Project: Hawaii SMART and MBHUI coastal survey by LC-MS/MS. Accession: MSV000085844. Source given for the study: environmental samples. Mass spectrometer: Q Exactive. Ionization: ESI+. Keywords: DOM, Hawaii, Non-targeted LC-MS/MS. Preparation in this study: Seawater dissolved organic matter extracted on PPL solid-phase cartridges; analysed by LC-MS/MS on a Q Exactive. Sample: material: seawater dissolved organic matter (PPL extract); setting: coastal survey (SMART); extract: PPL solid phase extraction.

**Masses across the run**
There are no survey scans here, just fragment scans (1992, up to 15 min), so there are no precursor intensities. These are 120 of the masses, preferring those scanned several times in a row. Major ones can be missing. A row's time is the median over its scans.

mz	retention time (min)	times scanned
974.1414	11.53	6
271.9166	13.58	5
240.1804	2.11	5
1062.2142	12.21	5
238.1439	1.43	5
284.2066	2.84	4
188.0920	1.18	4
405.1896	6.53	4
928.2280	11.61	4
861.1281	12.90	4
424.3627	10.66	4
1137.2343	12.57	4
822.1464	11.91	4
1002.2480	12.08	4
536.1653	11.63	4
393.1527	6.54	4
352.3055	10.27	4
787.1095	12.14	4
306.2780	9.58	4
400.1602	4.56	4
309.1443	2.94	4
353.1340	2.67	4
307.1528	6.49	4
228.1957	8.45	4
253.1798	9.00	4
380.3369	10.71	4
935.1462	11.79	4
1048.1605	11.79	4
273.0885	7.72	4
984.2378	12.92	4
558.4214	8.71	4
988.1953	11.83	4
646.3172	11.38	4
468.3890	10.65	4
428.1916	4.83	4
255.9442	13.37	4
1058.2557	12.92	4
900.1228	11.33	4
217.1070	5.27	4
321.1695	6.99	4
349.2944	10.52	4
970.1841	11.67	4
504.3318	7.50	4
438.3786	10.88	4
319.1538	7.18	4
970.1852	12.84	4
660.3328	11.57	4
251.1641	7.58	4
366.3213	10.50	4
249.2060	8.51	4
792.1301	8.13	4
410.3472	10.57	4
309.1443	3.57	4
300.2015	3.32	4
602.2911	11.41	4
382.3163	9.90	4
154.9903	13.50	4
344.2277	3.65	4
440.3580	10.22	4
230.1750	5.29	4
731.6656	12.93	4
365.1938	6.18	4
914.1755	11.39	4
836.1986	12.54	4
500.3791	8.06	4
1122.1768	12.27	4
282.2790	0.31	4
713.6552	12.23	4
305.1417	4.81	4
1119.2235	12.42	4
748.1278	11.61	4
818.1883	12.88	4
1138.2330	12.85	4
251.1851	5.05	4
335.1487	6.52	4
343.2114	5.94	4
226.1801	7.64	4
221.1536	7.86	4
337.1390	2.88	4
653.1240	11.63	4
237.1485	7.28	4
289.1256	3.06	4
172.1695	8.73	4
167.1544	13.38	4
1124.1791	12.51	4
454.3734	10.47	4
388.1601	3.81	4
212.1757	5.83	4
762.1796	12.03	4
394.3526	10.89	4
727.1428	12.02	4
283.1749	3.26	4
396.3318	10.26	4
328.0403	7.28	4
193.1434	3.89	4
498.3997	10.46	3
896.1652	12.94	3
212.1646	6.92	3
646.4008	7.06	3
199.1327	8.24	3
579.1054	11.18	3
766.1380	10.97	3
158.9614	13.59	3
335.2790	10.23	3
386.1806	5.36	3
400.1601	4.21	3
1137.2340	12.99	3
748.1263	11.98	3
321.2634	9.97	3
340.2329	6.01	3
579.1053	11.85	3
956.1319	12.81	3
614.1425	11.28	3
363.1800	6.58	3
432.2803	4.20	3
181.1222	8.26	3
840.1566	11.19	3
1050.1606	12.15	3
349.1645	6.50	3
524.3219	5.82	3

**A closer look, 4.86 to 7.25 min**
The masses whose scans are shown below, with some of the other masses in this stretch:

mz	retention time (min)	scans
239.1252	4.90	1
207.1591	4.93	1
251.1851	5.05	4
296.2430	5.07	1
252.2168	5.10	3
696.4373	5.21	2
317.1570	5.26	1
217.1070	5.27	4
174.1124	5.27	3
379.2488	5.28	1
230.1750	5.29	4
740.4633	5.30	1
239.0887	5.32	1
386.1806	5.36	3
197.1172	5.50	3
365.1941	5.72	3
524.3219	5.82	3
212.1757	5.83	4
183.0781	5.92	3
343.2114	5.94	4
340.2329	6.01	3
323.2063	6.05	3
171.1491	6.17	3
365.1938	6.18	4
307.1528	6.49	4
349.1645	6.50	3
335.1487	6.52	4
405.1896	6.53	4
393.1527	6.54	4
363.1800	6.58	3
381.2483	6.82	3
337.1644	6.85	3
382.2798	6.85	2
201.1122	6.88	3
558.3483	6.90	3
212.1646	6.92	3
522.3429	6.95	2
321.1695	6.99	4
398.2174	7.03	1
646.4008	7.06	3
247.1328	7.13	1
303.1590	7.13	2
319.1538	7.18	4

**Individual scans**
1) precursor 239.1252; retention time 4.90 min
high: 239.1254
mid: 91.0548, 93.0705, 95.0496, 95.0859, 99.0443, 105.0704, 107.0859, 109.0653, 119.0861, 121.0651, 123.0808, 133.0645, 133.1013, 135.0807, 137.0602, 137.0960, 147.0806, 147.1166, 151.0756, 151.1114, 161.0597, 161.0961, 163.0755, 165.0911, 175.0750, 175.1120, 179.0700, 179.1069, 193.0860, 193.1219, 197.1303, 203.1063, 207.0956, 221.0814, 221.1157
Likely formula C11H20O4 ([M+Na]+, ion C11H20NaO4+). (p = 0.85).
Assigned peaks:
- 239.1254 C11H20NaO4+ (precursor)
- 221.1157 C11H18NaO3+ loss of H2O
- 179.1069 C11H15O2+
- 165.0911 C10H13O2+
- 161.0961 C11H13O+
- 151.1114 C10H15O+
- 151.0756 C9H11O2+
- 147.1166 C11H15+
- 147.0806 C10H11O+
- 137.0960 C9H13O+
- 137.0602 C8H9O2+
- 135.0807 C9H11O+
- 133.1013 C10H13+
- 133.0645 C9H9O+
- 123.0808 C8H11O+
- 121.0651 C8H9O+
- 119.0861 C9H11+
- 109.0653 C7H9O+
- 107.0859 C8H11+
- 105.0704 C8H9+
- 99.0443 C5H7O2+ loss of C6H13NaO2
- 95.0859 C7H11+ loss of C4H9NaO4
- 95.0496 C6H7O+
- 93.0705 C7H9+
- 91.0548 C7H7+

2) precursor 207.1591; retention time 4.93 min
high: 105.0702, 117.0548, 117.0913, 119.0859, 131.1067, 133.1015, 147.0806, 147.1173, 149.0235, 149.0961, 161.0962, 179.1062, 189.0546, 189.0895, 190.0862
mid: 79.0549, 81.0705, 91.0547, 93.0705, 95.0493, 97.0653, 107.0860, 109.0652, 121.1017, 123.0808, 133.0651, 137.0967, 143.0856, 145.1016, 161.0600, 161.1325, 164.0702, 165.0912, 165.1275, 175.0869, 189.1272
The ion is C10H23O4+. This scan alone may not settle the call.

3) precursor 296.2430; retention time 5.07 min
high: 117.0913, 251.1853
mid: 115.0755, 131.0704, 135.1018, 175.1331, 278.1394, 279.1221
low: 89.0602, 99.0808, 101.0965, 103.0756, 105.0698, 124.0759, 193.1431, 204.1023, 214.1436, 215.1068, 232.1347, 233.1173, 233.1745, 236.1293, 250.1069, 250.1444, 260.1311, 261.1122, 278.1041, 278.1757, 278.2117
[M+NH4]+ of C14H30O5; best candidate, uncertain: CCOCC(C)OCC(C)OCC(C)OCC(C)O. (p = 0.59). Class: Organooxygen compounds.
Assigned peaks:
- 251.1853 C12H27O5+ loss of C2H7N
- 135.1018 C6H15O3+ loss of C8H19NO2
- 131.0704 C6H11O3+
- 117.0913 C6H13O2+
- 115.0755 C6H11O2+
Chance of each structure for C14H30O5 [M+NH4]+:
- CCOCC(C)OCC(C)OCC(C)OCC(C)O, p=0.59
- 2-[2-[2-(2-ethoxypropoxy)propoxy]propoxy]propan-1-ol, CCOC(C)COC(C)COC(C)COC(C)CO, p=0.06
- other, p=0.35

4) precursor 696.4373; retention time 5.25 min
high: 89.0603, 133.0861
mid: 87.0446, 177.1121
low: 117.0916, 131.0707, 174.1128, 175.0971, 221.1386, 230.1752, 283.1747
[M+NH4]+ of C30H62O16, probably HO-PEG15-OH, OCCOCCOCCOCCOCCOCCOCCOCCOCCOCCOCCOCCOCCOCCOCCO. (p = 0.89). Class: Organooxygen compounds.
Assigned peaks:
- 177.1121 C8H17O4+ (piece *CCOCCOCCOCCO)
- 133.0861 C6H13O3+ (piece *CCOCCOCCO)
- 131.0707 C6H11O3+
- 89.0603 C4H9O2+ (piece *CCOCCO)
- 87.0446 C4H7O2+
Chance of each structure for C30H62O16 [M+NH4]+:
- HO-PEG15-OH, OCCOCCOCCOCCOCCOCCOCCOCCOCCOCCOCCOCCOCCOCCOCCO, p=0.89
- other, p=0.11

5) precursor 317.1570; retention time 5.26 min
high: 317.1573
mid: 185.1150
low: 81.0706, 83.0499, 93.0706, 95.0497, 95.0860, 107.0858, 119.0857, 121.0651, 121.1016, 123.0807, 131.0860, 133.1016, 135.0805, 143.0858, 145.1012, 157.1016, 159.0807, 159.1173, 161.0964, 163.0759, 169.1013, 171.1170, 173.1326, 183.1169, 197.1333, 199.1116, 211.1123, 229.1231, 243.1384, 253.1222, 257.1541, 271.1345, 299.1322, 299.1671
Mass differences fit C5H8O4 to 185.1150. Fragments with one fitting formula: 173.1326 C13H17+, 171.1170 C13H15+, 169.1013 C13H13+, 159.1173 C12H15+, 157.1016 C12H13+, 145.1012 C11H13+, 143.0858 C11H11+, 135.0805 C9H11O+, 133.1016 C10H13+, 131.0860 C10H11+, 123.0807 C8H11O+, 121.1016 C9H13+, 121.0651 C8H9O+, 119.0857 C9H11+, 107.0858 C8H11+, 95.0860 C7H11+, 95.0497 C6H7O+, 93.0706 C7H9+, 83.0499 C5H7O+, 81.0706 C6H9+. Tentative formulas, best first: C13H26NaO7+, score 0.18.

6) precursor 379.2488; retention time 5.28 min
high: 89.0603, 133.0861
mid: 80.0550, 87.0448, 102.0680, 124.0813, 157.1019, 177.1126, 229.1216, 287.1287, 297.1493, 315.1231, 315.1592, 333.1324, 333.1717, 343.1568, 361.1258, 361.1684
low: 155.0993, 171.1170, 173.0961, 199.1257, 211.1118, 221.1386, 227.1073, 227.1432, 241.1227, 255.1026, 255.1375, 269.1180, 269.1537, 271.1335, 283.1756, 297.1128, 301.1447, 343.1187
Ion formula probably C22H35O5+. (p = 0.76).
Assigned peaks:
- 173.0961 C12H13O+
- 171.1170 C13H15+
- 157.1019 C12H13+
- 87.0448 C4H7O2+

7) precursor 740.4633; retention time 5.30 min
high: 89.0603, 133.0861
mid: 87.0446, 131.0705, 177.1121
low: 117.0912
[M+NH4]+ of C32H66O17, probably HO-PEG16-OH, OCCOCCOCCOCCOCCOCCOCCOCCOCCOCCOCCOCCOCCOCCOCCOCCO. (p = 0.84).
Assigned peaks:
- 177.1121 C8H17O4+ (piece *CCOCCOCCOCCO)
- 133.0861 C6H13O3+ (piece *CCOCCOCCO)
- 131.0705 C6H11O3+
- 89.0603 C4H9O2+ (piece *CCOCCO)
- 87.0446 C4H7O2+
Chance of each structure for C32H66O17 [M+NH4]+:
- HO-PEG16-OH, OCCOCCOCCOCCOCCOCCOCCOCCOCCOCCOCCOCCOCCOCCOCCOCCO, p=0.84
- other, p=0.16

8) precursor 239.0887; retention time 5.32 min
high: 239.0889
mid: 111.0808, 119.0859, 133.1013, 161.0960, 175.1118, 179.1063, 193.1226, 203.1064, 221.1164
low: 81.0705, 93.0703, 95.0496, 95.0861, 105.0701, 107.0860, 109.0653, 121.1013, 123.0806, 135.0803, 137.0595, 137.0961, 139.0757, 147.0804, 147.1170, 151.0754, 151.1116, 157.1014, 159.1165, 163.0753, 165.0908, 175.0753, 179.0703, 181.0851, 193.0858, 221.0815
The ion is C10H16NaO5+. This ion alone may not settle the call. (p = 0.97).
Assigned peaks:
- 239.0889 C10H16NaO5+ (precursor)
- 179.0703 C10H11O3+
- 165.0908 C10H13O2+
- 163.0753 C10H11O2+
- 151.0754 C9H11O2+
- 147.0804 C10H11O+
- 139.0757 C8H11O2+ loss of C2H5NaO3
- 137.0961 C9H13O+ loss of CH3NaO4
- 137.0595 C8H9O2+
- 135.0803 C9H11O+
- 123.0806 C8H11O+ loss of C2H5NaO4
- 121.1013 C9H13+ loss of CH3NaO5
- 119.0859 C9H11+
- 111.0808 C7H11O+ loss of C3H5NaO4
- 109.0653 C7H9O+ loss of C3H7NaO4
- 107.0860 C8H11+ loss of C2H5NaO5
- 105.0701 C8H9+
- 95.0861 C7H11+ loss of C3H5NaO5
- 95.0496 C6H7O+ loss of C4H9NaO4
- 93.0703 C7H9+ loss of C3H7NaO5
- 81.0705 C6H9+ loss of C4H7NaO5

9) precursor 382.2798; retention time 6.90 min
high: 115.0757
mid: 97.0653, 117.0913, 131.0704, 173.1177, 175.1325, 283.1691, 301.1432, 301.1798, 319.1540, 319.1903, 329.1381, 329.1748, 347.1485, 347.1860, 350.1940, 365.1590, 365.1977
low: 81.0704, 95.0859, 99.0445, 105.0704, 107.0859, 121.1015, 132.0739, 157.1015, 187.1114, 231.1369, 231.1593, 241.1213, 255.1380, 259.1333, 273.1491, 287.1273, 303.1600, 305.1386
Likely formula C18H36O7 ([M+NH4]+, ion C18H40NO7+). (p = 0.97).
Assigned peaks:
- 187.1114 C13H15O+
- 175.1325 C9H19O3+
- 173.1177 C9H17O3+
- 157.1015 C12H13+
- 131.0704 C6H11O3+
- 117.0913 C6H13O2+
- 115.0757 C6H11O2+
- 107.0859 C8H11+
- 97.0653 C6H9O+
- 95.0859 C7H11+

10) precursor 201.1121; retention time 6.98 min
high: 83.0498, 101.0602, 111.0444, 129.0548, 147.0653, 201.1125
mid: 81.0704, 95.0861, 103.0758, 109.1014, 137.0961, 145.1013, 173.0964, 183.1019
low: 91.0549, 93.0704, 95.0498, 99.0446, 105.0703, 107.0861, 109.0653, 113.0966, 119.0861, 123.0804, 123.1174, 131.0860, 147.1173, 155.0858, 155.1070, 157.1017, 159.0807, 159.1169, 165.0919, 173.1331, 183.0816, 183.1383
The ion is C10H17O4+. (p = 1.00).
Assigned peaks:
- 201.1125 C10H17O4+ (precursor)
- 183.1019 C10H15O3+ loss of H2O
- 155.1070 C9H15O2+ loss of CH2O2
- 147.0653 C6H11O4+ loss of C4H6
- 137.0961 C9H13O+ loss of CH2O2 + H2O
- 129.0548 C6H9O3+ loss of C4H8O
- 123.0804 C8H11O+ loss of C2H6O3
- 119.0861 C9H11+
- 111.0444 C6H7O2+ loss of C4H10O2
- 109.1014 C8H13+ loss of C2H4O4
- 103.0758 C5H11O2+ loss of C5H6O2
- 101.0602 C5H9O2+ loss of C5H8O2
- 95.0861 C7H11+ loss of C3H6O4
- 83.0498 C5H7O+ loss of C5H10O3
- 81.0704 C6H9+ loss of C4H8O4

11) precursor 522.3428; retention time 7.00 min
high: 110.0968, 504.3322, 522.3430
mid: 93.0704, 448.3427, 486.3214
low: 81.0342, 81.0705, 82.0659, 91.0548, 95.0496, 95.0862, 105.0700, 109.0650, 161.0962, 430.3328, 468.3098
The ion is C29H48NO7+. (p = 1.00).
Assigned peaks:
- 522.3430 C29H48NO7+ (precursor)
- 504.3322 C29H46NO6+ loss of H2O
- 486.3214 C29H44NO5+ loss of 2 H2O
- 448.3427 C27H46NO4+ loss of C2H2O3
- 430.3328 C27H44NO3+ loss of C2H4O4
- 110.0968 C7H12N+
- 93.0704 C7H9+

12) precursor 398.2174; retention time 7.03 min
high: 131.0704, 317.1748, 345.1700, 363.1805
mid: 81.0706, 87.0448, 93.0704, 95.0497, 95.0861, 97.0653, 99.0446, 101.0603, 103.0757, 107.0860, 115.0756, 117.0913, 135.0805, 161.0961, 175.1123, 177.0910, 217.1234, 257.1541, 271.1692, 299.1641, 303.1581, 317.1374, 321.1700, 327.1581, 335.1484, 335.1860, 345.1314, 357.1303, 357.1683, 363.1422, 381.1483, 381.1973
Likely formula C20H28O7 ([M+NH4]+, ion C20H32NO7+). (p = 0.96).
Assigned peaks:
- 363.1805 C20H27O6+ loss of H2O + NH3
- 345.1700 C20H25O5+ loss of 2 H2O + NH3
- 335.1860 C19H27O5+ loss of CH5NO2
- 321.1700 C18H25O5+ loss of C2H7NO2
- 317.1748 C19H25O4+
- 299.1641 C19H23O3+
- 271.1692 C18H23O2+
- 257.1541 C17H21O2+
- 217.1234 C14H17O2+ loss of C6H15NO5
- 177.0910 C11H13O2+
- 175.1123 C12H15O+
- 161.0961 C11H13O+
- 135.0805 C9H11O+
- 131.0704 C6H11O3+
- 117.0913 C6H13O2+
- 115.0756 C6H11O2+
- 107.0860 C8H11+
- 103.0757 C5H11O2+
- 101.0603 C5H9O2+
- 99.0446 C5H7O2+
- 97.0653 C6H9O+
- 95.0861 C7H11+
- 95.0497 C6H7O+
- 93.0704 C7H9+
- 87.0448 C4H7O2+
- 81.0706 C6H9+

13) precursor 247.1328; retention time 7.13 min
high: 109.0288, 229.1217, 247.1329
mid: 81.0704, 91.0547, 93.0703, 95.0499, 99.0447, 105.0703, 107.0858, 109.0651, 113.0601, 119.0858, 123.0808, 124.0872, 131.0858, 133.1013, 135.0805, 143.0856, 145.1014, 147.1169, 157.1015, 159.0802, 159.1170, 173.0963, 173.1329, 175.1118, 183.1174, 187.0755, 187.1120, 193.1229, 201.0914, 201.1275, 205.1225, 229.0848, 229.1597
The ion is C15H19O3+. (p = 1.00).
Assigned peaks:
- 247.1329 C15H19O3+ (precursor)
- 205.1225 C13H17O2+ loss of C2H2O
- 201.1275 C14H17O+ loss of CH2O2
- 201.0914 C13H13O2+ loss of C2H6O
- 193.1229 C12H17O2+ loss of C3H2O
- 187.1120 C13H15O+ loss of C2H4O2
- 187.0755 C12H11O2+ loss of C3H8O
- 183.1174 C14H15+ loss of CH2O2 + H2O
- 175.1118 C12H15O+ loss of C3H4O2
- 173.1329 C13H17+ loss of C2H2O3
- 173.0963 C12H13O+ loss of C3H6O2
- 159.1170 C12H15+ loss of C3H4O3
- 159.0802 C11H11O+ loss of C4H8O2
- 157.1015 C12H13+ loss of C3H6O3
- 147.1169 C11H15+ loss of C4H4O3
- 145.1014 C11H13+ loss of C4H6O3
- 143.0856 C11H11+ loss of C4H8O3
- 135.0805 C9H11O+ loss of C6H8O2
- 133.1013 C10H13+ loss of C5H6O3
- 131.0858 C10H11+ loss of C5H8O3
- 123.0808 C8H11O+ loss of C7H8O2
- 119.0858 C9H11+ loss of C6H8O3
- 113.0601 C6H9O2+ loss of C9H10O
- 109.0651 C7H9O+ loss of C8H10O2
- 109.0288 C6H5O2+ loss of C9H14O
- 107.0858 C8H11+ loss of C7H8O3
- 105.0703 C8H9+ loss of C7H10O3
- 99.0447 C5H7O2+ loss of C10H12O
- 95.0499 C6H7O+ loss of C9H12O2
- 93.0703 C7H9+ loss of C8H10O3
- 91.0547 C7H7+ loss of C8H12O3
- 81.0704 C6H9+ loss of C9H10O3

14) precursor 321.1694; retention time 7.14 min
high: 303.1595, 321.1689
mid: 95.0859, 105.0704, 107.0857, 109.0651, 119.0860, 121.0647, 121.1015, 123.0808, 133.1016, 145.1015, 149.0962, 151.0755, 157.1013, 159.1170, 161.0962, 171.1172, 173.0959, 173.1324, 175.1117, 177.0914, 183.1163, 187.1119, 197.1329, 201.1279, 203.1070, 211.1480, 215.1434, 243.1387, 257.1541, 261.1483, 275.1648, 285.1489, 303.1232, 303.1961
Likely formula C18H24O5 ([M+H]+, ion C18H25O5+). (p = 0.89).
Assigned peaks:
- 321.1689 C18H25O5+ (precursor)
- 303.1595 C18H23O4+ loss of H2O
- 285.1489 C18H21O3+ loss of 2 H2O
- 275.1648 C17H23O3+ loss of CH2O2
- 261.1483 C16H21O3+ loss of C2H4O2
- 257.1541 C17H21O2+ loss of CH2O2 + H2O
- 243.1387 C16H19O2+ loss of C2H6O3
- 215.1434 C15H19O+ loss of C3H6O4
- 211.1480 C16H19+ loss of C2H6O5
- 203.1070 C13H15O2+ loss of C5H10O3
- 201.1279 C14H17O+ loss of C4H8O4
- 197.1329 C15H17+ loss of C3H8O5
- 187.1119 C13H15O+ loss of C5H10O4
- 177.0914 C11H13O2+ loss of C7H12O3
- 175.1117 C12H15O+ loss of C6H10O4
- 173.1324 C13H17+ loss of C5H8O5
- 173.0959 C12H13O+ loss of C6H12O4
- 171.1172 C13H15+ loss of C5H10O5
- 161.0962 C11H13O+ loss of C7H12O4
- 159.1170 C12H15+ loss of C6H10O5
- 157.1013 C12H13+ loss of C6H12O5
- 151.0755 C9H11O2+ loss of C9H14O3
- 149.0962 C10H13O+ loss of C8H12O4
- 145.1015 C11H13+ loss of C7H12O5
- 133.1016 C10H13+ loss of C8H12O5
- 123.0808 C8H11O+ loss of C10H14O4
- 121.1015 C9H13+
- 121.0647 C8H9O+
- 119.0860 C9H11+
- 109.0651 C7H9O+
- 107.0857 C8H11+
- 105.0704 C8H9+
- 95.0859 C7H11+

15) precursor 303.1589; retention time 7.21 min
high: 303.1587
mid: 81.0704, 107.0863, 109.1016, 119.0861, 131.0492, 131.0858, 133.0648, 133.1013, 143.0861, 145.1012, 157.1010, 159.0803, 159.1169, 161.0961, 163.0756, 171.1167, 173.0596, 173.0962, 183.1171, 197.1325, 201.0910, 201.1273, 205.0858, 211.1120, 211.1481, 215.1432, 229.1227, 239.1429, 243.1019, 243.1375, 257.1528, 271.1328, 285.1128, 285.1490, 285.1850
The ion is C18H23O4+. (p = 0.98).
Assigned peaks:
- 303.1587 C18H23O4+ (precursor)
- 285.1490 C18H21O3+ loss of H2O
- 271.1328 C17H19O3+ loss of CH4O
- 243.1019 C15H15O3+ loss of C3H8O
- 239.1429 C17H19O+ loss of CH2O2 + H2O
- 229.1227 C15H17O2+ loss of C3H6O2
- 215.1432 C15H19O+ loss of C3H4O3
- 211.1481 C16H19+ loss of C2H4O4
- 211.1120 C15H15O+ loss of C3H8O3
- 205.0858 C12H13O3+ loss of C6H10O
- 201.1273 C14H17O+ loss of C4H6O3
- 201.0910 C13H13O2+ loss of C5H10O2
- 197.1325 C15H17+ loss of C3H6O4
- 183.1171 C14H15+ loss of C4H8O4
- 173.0962 C12H13O+ loss of C6H10O3
- 173.0596 C11H9O2+ loss of C7H14O2
- 171.1167 C13H15+ loss of C5H8O4
- 163.0756 C10H11O2+ loss of C8H12O2
- 161.0961 C11H13O+ loss of C7H10O3
- 159.1169 C12H15+ loss of C6H8O4
- 159.0803 C11H11O+ loss of C7H12O3
- 157.1010 C12H13+ loss of C6H10O4
- 145.1012 C11H13+ loss of C7H10O4
- 143.0861 C11H11+ loss of C7H12O4
- 133.1013 C10H13+ loss of C8H10O4
- 133.0648 C9H9O+ loss of C9H14O3
- 131.0858 C10H11+ loss of C8H12O4
- 131.0492 C9H7O+ loss of C9H16O3
- 119.0861 C9H11+ loss of C9H12O4
- 109.1016 C8H13+ loss of C10H10O4
- 107.0863 C8H11+ loss of C10H12O4
- 81.0704 C6H9+

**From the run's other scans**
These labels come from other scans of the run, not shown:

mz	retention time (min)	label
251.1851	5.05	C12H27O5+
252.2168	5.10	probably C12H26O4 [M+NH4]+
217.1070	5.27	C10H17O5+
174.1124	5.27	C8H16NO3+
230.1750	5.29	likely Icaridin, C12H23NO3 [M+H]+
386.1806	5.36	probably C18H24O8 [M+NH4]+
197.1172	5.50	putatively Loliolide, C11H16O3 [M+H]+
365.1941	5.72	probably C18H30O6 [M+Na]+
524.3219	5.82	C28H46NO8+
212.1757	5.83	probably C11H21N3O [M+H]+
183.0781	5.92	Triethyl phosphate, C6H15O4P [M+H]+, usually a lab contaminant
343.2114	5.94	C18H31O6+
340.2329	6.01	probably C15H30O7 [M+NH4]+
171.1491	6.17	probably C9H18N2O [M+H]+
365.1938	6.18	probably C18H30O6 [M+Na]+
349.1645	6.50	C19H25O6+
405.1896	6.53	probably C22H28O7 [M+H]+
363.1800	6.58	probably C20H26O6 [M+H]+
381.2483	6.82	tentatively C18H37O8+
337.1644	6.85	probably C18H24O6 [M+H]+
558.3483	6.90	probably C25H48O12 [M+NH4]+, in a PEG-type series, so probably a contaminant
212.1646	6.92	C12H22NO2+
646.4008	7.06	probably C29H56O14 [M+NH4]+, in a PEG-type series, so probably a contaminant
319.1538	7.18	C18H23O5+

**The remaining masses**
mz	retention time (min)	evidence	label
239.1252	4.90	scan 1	probably C11H20O4 [M+Na]+
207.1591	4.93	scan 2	probably C10H23O4+
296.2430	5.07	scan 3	tentatively CCOCC(C)OCC(C)OCC(C)OCC(C)O, C14H30O5 [M+NH4]+, usually a lab contaminant
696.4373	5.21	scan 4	likely HO-PEG15-OH, C30H62O16 [M+NH4]+, usually a lab contaminant
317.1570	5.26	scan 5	unassigned
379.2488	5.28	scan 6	tentatively C22H35O5+
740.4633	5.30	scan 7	likely HO-PEG16-OH, C32H66O17 [M+NH4]+, usually a lab contaminant
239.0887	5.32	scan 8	probably C10H16NaO5+
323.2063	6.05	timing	probably [M+H]+ of the molecule that gives 340.2329 (C15H30O7)
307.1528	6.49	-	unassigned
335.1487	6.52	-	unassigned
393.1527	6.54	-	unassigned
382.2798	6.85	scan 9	probably C18H36O7 [M+NH4]+
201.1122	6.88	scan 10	C10H17O4+
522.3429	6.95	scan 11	C29H48NO7+
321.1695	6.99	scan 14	probably C18H24O5 [M+H]+
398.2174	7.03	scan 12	probably C20H28O7 [M+NH4]+
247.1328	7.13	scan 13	C15H19O3+
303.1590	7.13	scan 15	C18H23O4+

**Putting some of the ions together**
- At 6.01 min, 2 masses probably come from one molecule, C15H30O7: 340.2329 [M+NH4]+ and 323.2063 [M+H]+.